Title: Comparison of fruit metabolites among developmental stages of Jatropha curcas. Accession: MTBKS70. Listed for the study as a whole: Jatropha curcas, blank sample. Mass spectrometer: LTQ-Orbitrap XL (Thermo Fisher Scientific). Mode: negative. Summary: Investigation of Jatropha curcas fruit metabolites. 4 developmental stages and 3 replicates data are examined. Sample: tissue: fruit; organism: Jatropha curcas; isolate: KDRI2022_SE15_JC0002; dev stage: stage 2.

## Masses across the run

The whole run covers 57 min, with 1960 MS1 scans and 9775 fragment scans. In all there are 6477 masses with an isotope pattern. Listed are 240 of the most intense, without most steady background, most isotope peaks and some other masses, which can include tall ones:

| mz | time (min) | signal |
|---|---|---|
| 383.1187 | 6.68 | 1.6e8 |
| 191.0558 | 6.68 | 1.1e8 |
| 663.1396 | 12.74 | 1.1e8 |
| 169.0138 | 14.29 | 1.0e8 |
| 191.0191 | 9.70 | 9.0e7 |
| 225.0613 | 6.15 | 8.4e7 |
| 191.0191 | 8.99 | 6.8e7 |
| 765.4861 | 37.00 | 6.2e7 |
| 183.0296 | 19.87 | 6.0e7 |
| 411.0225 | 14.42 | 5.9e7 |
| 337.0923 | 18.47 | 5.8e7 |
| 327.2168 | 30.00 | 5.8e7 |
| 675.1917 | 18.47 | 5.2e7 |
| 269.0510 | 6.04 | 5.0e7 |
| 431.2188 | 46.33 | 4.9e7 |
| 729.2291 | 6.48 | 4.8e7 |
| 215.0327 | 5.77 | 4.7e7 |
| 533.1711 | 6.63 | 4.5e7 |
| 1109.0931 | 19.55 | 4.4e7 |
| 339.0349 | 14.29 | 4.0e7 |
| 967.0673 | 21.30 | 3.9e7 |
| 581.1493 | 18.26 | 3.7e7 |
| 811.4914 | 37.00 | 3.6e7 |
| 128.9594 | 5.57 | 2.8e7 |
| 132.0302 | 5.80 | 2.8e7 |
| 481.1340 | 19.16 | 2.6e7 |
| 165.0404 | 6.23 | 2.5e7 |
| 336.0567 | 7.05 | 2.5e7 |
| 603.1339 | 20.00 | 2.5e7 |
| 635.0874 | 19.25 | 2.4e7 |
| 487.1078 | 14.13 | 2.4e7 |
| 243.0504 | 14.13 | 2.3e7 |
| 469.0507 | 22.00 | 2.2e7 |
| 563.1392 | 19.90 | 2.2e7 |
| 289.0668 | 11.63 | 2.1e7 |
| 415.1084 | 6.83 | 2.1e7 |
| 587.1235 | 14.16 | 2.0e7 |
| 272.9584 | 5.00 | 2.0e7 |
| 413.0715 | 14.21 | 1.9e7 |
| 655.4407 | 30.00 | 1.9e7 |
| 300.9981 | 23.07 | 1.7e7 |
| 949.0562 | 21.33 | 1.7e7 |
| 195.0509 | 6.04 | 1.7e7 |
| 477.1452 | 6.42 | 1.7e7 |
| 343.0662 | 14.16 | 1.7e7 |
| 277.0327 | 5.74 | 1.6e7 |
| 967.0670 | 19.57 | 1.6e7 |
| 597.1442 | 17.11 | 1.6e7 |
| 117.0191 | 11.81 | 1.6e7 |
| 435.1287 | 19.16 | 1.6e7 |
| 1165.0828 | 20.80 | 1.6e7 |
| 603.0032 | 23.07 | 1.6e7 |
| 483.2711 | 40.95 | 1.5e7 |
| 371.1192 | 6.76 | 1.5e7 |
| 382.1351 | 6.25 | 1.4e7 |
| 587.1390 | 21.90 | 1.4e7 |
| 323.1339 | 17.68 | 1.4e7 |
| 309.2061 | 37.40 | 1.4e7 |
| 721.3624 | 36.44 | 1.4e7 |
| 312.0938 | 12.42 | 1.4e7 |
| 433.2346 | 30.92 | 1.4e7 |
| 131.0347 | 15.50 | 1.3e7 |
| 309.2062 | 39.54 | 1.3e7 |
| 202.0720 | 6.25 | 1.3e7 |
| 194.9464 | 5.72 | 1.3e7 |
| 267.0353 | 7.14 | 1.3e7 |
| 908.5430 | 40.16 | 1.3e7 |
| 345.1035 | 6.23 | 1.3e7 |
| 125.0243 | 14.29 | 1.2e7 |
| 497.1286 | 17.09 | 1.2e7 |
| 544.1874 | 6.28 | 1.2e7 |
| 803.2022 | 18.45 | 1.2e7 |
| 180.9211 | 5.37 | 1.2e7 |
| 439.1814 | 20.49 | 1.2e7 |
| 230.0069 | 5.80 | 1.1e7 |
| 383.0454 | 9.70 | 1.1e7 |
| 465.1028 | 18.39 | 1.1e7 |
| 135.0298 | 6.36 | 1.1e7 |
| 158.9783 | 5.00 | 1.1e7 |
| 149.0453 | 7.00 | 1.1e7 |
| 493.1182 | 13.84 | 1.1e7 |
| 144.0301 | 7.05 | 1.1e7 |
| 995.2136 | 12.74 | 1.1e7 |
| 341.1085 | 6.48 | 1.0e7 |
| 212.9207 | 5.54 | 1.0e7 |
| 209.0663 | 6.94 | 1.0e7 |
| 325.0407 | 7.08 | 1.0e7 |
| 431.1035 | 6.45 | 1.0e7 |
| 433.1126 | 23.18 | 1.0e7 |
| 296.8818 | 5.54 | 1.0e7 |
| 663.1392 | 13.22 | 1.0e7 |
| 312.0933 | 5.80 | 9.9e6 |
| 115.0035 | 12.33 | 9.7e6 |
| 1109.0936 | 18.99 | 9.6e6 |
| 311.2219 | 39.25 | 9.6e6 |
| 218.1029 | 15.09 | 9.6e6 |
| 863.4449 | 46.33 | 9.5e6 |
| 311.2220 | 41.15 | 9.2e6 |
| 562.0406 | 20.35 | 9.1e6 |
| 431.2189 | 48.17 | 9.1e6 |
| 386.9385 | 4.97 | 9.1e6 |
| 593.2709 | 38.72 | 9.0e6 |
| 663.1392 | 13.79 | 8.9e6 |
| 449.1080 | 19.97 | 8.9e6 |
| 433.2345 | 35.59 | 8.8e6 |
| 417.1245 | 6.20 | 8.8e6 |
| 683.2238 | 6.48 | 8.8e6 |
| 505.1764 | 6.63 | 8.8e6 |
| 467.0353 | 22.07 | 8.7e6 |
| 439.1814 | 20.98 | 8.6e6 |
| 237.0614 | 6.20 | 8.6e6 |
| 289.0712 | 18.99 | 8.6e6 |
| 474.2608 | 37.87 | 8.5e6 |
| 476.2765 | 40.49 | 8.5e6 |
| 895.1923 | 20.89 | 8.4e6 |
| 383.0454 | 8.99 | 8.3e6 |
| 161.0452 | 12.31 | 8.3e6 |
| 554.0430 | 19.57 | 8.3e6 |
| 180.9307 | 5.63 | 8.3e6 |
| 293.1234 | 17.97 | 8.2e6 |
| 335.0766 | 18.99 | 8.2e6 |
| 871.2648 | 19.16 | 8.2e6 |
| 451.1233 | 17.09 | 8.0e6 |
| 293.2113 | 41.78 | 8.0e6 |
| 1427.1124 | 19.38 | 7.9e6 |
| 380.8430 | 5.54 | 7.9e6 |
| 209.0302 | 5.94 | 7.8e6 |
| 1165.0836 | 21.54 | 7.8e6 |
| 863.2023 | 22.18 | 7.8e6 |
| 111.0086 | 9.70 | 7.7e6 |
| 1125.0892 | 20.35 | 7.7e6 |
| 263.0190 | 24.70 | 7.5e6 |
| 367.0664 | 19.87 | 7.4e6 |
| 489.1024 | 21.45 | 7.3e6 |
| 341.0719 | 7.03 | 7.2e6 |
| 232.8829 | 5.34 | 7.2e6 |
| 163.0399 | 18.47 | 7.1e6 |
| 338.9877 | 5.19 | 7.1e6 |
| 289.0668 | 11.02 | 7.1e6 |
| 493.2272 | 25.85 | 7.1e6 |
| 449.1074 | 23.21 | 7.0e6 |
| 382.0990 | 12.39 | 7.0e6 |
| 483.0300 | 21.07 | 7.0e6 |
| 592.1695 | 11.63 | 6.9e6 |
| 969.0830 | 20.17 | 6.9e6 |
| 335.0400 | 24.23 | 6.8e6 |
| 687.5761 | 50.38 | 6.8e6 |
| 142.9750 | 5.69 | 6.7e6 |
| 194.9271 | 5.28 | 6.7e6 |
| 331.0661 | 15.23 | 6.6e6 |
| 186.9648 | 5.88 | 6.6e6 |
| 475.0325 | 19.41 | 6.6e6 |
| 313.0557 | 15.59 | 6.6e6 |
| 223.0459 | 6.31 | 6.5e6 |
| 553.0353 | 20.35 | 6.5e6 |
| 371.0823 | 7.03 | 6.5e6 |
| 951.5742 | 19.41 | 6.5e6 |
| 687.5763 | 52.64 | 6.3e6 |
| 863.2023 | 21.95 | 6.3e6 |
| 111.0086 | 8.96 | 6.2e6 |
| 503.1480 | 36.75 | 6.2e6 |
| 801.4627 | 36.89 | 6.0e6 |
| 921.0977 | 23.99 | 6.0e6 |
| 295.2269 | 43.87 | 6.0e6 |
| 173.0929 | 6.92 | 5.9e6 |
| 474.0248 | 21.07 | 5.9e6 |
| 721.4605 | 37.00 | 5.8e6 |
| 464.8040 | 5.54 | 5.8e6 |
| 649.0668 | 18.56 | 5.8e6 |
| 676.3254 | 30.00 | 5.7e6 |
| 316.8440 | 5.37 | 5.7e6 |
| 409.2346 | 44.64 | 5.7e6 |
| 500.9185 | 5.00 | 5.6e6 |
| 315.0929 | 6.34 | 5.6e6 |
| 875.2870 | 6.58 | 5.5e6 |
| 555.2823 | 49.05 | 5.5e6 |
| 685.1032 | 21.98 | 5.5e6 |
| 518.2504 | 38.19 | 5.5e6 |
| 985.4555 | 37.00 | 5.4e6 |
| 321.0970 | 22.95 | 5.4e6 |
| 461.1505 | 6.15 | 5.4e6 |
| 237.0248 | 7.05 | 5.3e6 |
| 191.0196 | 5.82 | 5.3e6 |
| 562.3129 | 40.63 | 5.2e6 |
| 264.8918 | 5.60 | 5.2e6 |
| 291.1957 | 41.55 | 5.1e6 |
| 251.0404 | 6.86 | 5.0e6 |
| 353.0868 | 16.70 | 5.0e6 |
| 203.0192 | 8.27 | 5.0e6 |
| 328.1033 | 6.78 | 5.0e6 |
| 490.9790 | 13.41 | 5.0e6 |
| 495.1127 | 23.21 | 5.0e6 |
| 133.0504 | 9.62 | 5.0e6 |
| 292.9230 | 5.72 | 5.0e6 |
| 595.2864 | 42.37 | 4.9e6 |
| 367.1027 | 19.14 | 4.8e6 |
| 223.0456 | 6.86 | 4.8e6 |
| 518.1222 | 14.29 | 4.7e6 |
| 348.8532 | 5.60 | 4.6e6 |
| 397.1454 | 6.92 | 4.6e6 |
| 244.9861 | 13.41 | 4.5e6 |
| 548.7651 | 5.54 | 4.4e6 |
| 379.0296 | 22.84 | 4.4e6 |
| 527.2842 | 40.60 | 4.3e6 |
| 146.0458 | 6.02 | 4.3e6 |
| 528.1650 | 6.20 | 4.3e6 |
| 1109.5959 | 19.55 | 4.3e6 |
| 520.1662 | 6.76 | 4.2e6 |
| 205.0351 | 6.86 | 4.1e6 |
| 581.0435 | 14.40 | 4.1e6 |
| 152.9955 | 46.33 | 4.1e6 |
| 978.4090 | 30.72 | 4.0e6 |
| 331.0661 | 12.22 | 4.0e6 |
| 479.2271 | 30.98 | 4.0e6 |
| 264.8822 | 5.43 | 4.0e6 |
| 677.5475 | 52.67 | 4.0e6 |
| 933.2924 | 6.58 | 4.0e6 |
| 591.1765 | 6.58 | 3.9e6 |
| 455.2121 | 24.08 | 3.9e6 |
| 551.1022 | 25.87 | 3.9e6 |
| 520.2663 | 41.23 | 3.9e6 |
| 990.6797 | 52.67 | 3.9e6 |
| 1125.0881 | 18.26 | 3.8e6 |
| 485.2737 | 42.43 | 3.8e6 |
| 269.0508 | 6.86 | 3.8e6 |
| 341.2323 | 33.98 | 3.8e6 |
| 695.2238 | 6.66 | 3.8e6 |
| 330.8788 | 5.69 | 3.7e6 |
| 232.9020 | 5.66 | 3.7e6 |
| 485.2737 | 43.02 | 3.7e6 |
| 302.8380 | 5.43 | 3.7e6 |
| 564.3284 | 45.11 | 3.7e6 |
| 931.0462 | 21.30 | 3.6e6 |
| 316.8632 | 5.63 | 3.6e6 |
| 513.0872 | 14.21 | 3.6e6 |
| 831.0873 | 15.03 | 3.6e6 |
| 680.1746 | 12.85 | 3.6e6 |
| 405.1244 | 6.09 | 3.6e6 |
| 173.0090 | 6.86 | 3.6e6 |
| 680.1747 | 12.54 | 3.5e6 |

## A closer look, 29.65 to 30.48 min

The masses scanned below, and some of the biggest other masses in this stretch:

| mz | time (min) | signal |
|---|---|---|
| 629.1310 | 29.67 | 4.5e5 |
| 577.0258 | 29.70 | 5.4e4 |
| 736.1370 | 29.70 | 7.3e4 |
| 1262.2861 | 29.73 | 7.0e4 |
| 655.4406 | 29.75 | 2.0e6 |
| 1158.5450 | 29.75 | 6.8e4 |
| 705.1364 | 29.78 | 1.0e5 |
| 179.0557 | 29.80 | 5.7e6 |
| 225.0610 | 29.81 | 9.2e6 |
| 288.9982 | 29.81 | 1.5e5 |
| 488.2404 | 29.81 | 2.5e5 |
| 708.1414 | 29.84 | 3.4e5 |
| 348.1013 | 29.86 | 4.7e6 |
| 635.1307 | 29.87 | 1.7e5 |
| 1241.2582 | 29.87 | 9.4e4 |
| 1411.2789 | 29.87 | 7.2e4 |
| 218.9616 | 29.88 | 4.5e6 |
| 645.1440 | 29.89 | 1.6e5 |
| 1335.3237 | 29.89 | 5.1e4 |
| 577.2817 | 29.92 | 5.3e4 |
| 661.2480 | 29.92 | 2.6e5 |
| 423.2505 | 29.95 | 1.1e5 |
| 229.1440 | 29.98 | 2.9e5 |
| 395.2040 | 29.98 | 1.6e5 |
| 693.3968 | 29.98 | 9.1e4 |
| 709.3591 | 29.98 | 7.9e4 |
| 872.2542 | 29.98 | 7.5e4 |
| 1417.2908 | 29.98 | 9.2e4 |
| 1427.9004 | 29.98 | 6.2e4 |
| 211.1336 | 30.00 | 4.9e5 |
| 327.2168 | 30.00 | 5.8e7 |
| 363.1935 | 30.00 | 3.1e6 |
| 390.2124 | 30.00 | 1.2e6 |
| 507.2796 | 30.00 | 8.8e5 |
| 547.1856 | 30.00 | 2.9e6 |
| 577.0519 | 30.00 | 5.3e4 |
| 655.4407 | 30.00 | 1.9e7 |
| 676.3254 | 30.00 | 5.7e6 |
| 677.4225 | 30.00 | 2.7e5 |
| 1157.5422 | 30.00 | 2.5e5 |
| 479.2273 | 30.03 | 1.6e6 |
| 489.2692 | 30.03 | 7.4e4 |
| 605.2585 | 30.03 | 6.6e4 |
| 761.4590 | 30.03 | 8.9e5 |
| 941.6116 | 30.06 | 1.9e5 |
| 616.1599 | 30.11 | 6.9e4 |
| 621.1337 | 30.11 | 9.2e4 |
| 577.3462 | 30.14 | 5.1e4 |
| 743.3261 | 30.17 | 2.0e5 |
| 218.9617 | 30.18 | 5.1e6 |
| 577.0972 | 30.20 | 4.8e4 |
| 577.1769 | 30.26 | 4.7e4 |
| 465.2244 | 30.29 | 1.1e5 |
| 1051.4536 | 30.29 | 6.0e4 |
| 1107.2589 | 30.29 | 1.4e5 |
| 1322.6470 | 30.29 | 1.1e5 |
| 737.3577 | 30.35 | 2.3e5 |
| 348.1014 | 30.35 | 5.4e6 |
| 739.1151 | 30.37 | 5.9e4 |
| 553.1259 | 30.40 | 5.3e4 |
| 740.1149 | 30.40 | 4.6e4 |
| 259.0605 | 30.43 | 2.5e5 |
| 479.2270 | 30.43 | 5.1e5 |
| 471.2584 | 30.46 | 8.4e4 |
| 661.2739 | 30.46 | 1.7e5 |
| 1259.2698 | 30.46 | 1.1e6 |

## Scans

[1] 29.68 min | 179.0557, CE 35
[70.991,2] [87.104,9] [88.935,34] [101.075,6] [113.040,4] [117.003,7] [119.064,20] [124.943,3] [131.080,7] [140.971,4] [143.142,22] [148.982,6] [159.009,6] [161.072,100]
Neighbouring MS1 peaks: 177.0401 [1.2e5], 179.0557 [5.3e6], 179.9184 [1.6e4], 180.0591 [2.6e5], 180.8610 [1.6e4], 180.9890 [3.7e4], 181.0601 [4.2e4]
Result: Ion formula probably C6H11O6-. Another ion of the same compound would help confirm this. Much of the strong signal is not assigned to this ion.

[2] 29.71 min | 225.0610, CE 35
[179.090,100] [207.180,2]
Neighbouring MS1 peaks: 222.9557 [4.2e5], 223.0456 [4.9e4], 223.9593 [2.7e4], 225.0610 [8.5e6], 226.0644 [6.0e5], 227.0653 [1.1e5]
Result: Ion formula probably C7H13O8-. A better scan would help confirm this. Much of the strong signal is not assigned to this ion.

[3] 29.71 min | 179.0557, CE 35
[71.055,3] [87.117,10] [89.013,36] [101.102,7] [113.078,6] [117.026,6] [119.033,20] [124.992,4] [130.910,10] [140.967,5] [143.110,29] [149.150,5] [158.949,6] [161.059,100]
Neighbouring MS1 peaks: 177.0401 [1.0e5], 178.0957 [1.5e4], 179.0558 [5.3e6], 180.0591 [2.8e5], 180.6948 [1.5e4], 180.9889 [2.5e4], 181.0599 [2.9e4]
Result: Ion formula probably C6H11O6-. Another ion of the same compound would help confirm this. Much of the strong signal is not assigned to this ion.

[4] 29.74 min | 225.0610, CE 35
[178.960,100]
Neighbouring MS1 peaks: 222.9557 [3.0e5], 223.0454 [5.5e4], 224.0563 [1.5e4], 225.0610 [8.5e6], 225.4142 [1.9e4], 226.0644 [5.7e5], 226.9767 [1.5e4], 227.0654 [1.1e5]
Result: Ion formula probably C7H13O8-. A better scan would help confirm this. Much of the strong signal is not assigned to this ion.

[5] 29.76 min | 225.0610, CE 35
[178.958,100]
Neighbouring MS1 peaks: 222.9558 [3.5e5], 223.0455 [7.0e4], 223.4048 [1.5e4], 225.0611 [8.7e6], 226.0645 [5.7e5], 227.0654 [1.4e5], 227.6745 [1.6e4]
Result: Ion formula probably C7H13O8-. A better scan would help confirm this. Much of the strong signal is not assigned to this ion.

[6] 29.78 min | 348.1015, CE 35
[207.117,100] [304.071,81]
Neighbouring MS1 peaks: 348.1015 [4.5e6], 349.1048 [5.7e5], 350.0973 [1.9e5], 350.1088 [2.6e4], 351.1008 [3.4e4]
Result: Ion formula probably C16H18N3O4S-. A better scan would help confirm this. Much of the strong signal is not assigned to this ion.

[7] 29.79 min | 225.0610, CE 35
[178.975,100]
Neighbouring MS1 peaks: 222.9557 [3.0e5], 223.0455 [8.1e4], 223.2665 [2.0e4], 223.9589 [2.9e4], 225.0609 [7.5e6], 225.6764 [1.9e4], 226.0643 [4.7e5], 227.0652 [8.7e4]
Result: Ion formula probably C7H13O8-. A better scan would help confirm this. Much of the strong signal is not assigned to this ion.

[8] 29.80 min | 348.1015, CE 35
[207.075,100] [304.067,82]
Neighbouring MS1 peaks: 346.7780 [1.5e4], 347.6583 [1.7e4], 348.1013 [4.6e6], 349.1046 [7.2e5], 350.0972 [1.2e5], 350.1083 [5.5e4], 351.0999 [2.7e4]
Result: Ion formula probably C16H18N3O4S-. A better scan would help confirm this. Much of the strong signal is not assigned to this ion.

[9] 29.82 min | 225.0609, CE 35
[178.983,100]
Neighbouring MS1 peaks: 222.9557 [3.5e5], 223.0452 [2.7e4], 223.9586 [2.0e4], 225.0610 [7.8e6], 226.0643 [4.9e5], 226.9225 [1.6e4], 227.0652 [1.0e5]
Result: Ion formula probably C7H13O8-. A better scan would help confirm this. Much of the strong signal is not assigned to this ion.

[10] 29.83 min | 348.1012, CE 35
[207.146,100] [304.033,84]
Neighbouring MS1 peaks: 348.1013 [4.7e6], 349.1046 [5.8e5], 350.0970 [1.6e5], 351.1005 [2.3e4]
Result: Ion formula probably C16H18N3O4S-. A better scan would help confirm this. Much of the strong signal is not assigned to this ion.

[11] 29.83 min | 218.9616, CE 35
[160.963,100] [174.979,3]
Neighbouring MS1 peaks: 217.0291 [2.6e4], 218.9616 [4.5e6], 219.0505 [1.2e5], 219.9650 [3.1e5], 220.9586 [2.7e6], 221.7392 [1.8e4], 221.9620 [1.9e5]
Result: Composition C8H5Cl2O3-; not identified further. A better scan would help confirm this. Much of the strong signal is not assigned to this ion.

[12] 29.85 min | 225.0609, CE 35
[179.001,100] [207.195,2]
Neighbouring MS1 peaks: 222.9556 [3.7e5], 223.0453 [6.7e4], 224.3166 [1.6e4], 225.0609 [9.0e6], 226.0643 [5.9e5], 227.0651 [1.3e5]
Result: Ion formula probably C7H13O8-. A better scan would help confirm this. Much of the strong signal is not assigned to this ion.

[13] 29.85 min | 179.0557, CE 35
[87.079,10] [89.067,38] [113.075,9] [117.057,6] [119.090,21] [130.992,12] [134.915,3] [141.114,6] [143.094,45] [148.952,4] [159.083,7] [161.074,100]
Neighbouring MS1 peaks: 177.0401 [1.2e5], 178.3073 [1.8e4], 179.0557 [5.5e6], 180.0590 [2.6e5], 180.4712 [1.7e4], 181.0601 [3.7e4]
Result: Ion formula probably C6H11O6-. Another ion of the same compound would help confirm this. Much of the strong signal is not assigned to this ion.

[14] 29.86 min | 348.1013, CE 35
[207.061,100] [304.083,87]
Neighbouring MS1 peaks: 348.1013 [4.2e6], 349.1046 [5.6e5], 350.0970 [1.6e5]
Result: [M-H]- of C16H19N3O4S; a weak lead is Ampicillin, CC1(C)SC2C(NC(=O)C(N)c3ccccc3)C(=O)N2C1C(=O)O or something close to it. A better scan would help confirm this. Confidence 0.56.
Annotated peaks:
m/z 207.061 C10H11N2OS-

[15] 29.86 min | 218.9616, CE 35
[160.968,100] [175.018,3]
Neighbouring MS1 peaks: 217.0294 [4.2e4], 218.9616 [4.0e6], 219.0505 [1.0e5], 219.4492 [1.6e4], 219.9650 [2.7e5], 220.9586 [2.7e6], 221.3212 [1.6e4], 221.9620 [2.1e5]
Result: Composition C8H5Cl2O3-; not identified further. A better scan would help confirm this. Much of the strong signal is not assigned to this ion.

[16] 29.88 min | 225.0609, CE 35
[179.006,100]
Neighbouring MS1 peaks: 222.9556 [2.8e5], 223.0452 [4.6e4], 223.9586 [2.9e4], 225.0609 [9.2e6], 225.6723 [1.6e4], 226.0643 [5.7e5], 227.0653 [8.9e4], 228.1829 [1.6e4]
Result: Ion formula probably C7H13O8-. A better scan would help confirm this. Much of the strong signal is not assigned to this ion.

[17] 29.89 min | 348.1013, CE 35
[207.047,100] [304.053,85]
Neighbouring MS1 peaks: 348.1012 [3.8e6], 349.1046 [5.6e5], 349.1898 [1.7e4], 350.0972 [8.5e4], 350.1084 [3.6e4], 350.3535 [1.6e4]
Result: [M-H]- of C16H19N3O4S; a weak lead is Ampicillin, CC1(C)SC2C(NC(=O)C(N)c3ccccc3)C(=O)N2C1C(=O)O or something close to it. A better scan would help confirm this. Confidence 0.56.

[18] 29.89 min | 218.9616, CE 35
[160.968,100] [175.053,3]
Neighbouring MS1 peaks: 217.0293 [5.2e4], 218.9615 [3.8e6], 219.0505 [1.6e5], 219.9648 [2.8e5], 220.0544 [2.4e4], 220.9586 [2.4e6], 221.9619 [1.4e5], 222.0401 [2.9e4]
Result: Ion formula probably C8H5Cl2O3-. Much of the strong signal is not assigned to this ion.

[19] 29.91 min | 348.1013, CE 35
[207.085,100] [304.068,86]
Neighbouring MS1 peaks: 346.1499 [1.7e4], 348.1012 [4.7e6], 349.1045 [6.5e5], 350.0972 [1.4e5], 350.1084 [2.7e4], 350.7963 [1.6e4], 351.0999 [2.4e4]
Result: [M-H]- of C16H19N3O4S; a weak lead is Ampicillin, CC1(C)SC2C(NC(=O)C(N)c3ccccc3)C(=O)N2C1C(=O)O or something close to it. A better scan would help confirm this. Confidence 0.56.
Annotated peaks:
m/z 207.085 C12H15OS-

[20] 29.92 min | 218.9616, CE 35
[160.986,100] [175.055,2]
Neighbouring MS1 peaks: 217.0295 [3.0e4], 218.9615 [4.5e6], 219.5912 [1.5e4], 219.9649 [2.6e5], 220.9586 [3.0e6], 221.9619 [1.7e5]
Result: Ion formula probably C8H5Cl2O3-. A better scan would help confirm this. Much of the strong signal is not assigned to this ion.

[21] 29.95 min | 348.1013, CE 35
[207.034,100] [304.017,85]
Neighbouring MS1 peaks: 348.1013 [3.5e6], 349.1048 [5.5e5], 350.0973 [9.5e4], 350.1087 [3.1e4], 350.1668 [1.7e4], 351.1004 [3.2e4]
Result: [M-H]- of C16H19N3O4S; a weak lead is Ampicillin, CC1(C)SC2C(NC(=O)C(N)c3ccccc3)C(=O)N2C1C(=O)O or something close to it. A better scan would help confirm this. Confidence 0.56.

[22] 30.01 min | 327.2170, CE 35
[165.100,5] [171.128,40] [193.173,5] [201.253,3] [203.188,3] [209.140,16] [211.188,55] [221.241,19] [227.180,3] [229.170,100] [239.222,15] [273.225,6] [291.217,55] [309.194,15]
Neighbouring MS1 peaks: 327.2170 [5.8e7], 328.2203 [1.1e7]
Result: Ion formula probably C18H31O5-. A better scan would help confirm this. Much of the strong signal is not assigned to this ion.

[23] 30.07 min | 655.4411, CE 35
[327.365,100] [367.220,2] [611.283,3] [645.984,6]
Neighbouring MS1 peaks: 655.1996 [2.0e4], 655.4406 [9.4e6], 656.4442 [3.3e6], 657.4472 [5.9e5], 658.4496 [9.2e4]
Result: A weak lead: FA 18:2;O3, C18H32O5, [2M-H]-. Another ion of the same compound would help confirm this. Confidence 0.53.
Annotated peaks:
m/z 327.365 C22H47O-

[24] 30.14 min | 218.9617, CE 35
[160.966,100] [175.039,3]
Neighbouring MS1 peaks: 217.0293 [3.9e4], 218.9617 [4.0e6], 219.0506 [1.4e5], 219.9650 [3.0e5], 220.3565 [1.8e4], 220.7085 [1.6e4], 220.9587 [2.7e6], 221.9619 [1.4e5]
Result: Ion formula probably C8H5Cl2O3-. Much of the strong signal is not assigned to this ion.

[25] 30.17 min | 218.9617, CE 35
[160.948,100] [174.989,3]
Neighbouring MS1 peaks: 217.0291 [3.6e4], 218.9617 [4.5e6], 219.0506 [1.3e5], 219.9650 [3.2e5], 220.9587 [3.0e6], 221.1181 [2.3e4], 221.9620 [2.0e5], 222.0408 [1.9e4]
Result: Ion formula probably C8H5Cl2O3-. A better scan would help confirm this. Much of the strong signal is not assigned to this ion.

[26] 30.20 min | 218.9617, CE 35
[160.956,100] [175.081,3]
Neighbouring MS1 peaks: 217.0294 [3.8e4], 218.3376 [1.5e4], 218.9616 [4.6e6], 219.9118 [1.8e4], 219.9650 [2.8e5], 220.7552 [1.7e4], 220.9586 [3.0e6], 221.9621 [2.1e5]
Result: Ion C8H5Cl2O3-, likely [M-H]- of C8H6Cl2O3; structure open. Confidence 0.89.
Annotated peaks:
m/z 160.956 C6H3Cl2O-
Chance of each structure for C8H6Cl2O3 [M-H]-:
2,4-Dichlorophenoxyacetic acid, O=C(O)COc1ccc(Cl)cc1Cl 0.32
3,4-dichlorophenoxyacetic acid, O=C(O)COc1ccc(Cl)c(Cl)c1 0.17
2,6-Dichlorophenoxyacetic acid, O=C(O)COc1c(Cl)cccc1Cl 0.04
2-(2,3-dichlorophenoxy)acetic acid, O=C(O)COc1cccc(Cl)c1Cl 0.04
not listed 0.43

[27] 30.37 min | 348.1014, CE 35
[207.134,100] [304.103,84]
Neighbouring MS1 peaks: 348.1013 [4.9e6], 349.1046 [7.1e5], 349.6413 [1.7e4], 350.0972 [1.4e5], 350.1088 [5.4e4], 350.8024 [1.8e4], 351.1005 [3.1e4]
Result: Ion formula probably C16H18N3O4S-. A better scan would help confirm this. Much of the strong signal is not assigned to this ion.

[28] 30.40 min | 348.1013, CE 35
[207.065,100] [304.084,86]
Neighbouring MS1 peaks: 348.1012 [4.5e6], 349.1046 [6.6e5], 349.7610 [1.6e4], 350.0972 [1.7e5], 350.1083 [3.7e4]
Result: [M-H]- of C16H19N3O4S; a weak lead is Ampicillin, CC1(C)SC2C(NC(=O)C(N)c3ccccc3)C(=O)N2C1C(=O)O or something close to it. A better scan would help confirm this. Confidence 0.68.

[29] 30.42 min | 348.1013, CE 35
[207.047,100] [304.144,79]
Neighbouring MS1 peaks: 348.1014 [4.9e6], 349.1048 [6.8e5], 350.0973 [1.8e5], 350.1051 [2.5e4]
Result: [M-H]- of C16H19N3O4S; a weak lead is Ampicillin, CC1(C)SC2C(NC(=O)C(N)c3ccccc3)C(=O)N2C1C(=O)O or something close to it. A better scan would help confirm this. Confidence 0.68.

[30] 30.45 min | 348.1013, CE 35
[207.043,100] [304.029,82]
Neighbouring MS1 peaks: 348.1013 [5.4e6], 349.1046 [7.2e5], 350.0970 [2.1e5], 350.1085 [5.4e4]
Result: [M-H]- of C16H19N3O4S; a weak lead is Ampicillin, CC1(C)SC2C(NC(=O)C(N)c3ccccc3)C(=O)N2C1C(=O)O or something close to it. A better scan would help confirm this. Confidence 0.68.

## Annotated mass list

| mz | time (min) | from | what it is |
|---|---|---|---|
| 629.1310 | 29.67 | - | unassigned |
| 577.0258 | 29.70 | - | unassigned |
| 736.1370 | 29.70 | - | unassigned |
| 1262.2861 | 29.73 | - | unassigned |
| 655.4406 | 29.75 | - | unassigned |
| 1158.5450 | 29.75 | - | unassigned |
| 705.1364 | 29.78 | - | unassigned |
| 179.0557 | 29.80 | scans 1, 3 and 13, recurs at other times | tentatively C6H11O6- (the spectrum may be mixed) (perhaps background, or a peak's tail) |
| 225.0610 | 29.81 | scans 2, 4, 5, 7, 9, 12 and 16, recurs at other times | tentatively C7H13O8- (the spectrum may be mixed) (perhaps background, or a peak's tail) |
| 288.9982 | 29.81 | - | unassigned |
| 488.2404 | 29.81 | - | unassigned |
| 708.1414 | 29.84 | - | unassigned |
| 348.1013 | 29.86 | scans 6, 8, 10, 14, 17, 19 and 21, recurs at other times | tentatively Ampicillin or an isomer, C16H19N3O4S [M-H]- (perhaps background, or a peak's tail) |
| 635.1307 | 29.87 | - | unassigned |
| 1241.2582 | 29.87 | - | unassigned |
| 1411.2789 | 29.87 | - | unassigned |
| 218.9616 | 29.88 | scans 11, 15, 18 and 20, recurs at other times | probably C8H5Cl2O3- (the spectrum may be mixed) (perhaps background, or a peak's tail) |
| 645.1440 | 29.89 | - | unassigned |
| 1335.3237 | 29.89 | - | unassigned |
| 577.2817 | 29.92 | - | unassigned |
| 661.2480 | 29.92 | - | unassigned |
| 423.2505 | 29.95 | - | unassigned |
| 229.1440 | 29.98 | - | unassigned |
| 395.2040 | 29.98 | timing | probably [M-H+HCOONa]- of the molecule that gives 327.2168 (tentatively C18H32O5) |
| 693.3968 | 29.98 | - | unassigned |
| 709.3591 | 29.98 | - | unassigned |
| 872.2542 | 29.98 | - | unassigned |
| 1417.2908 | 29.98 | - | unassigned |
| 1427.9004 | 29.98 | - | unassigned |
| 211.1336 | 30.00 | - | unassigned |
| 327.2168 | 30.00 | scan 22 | tentatively C18H31O5- (the spectrum may be mixed), which with 363.1935, 390.2124 and 395.2040 fits [M-H]- of C18H32O5 |
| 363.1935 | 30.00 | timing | probably [M+Cl]- of the molecule that gives 327.2168 (tentatively C18H32O5) |
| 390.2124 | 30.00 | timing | probably [M+NO3]- of the molecule that gives 327.2168 (tentatively C18H32O5) |
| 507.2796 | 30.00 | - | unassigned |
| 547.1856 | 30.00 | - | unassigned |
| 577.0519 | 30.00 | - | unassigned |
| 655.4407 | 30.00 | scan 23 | tentatively FA 18:2;O3, C18H32O5 [2M-H]- |
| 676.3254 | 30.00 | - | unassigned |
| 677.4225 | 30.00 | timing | probably [2M+Na-2H]- of the molecule that gives 655.4407 (tentatively FA 18:2;O3) |
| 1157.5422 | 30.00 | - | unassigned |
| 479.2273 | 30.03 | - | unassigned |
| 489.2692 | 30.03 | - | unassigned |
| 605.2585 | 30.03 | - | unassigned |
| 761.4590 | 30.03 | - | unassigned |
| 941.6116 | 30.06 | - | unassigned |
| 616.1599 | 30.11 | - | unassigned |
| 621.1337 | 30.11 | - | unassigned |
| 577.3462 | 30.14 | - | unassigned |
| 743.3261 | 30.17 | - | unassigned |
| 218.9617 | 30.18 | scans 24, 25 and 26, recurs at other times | probably C8H6Cl2O3 [M-H]- (perhaps background, or a peak's tail) |
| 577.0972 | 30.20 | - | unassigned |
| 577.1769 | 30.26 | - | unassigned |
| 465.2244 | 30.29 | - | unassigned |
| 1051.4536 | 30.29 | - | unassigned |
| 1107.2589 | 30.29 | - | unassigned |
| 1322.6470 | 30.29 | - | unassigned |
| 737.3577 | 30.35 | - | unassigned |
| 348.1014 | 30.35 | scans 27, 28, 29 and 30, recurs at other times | tentatively Ampicillin or an isomer, C16H19N3O4S [M-H]- (perhaps background, or a peak's tail) |
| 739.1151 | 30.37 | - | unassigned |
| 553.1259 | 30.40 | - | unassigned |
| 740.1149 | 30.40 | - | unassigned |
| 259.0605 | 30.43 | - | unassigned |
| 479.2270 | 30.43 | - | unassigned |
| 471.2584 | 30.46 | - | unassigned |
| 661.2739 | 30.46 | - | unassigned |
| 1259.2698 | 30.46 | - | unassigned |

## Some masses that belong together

- At 30.00 min, 2 masses probably come from one molecule, tentatively FA 18:2;O3 (C18H32O5): 655.4407 [2M-H]- and 677.4225 [2M+Na-2H]-.
- At 30.00 min, 4 masses probably come from one molecule, C18H32O5: 327.2168 [M-H]-, 363.1935 [M+Cl]-, 390.2124 [M+NO3]- and 395.2040 [M-H+HCOONa]-.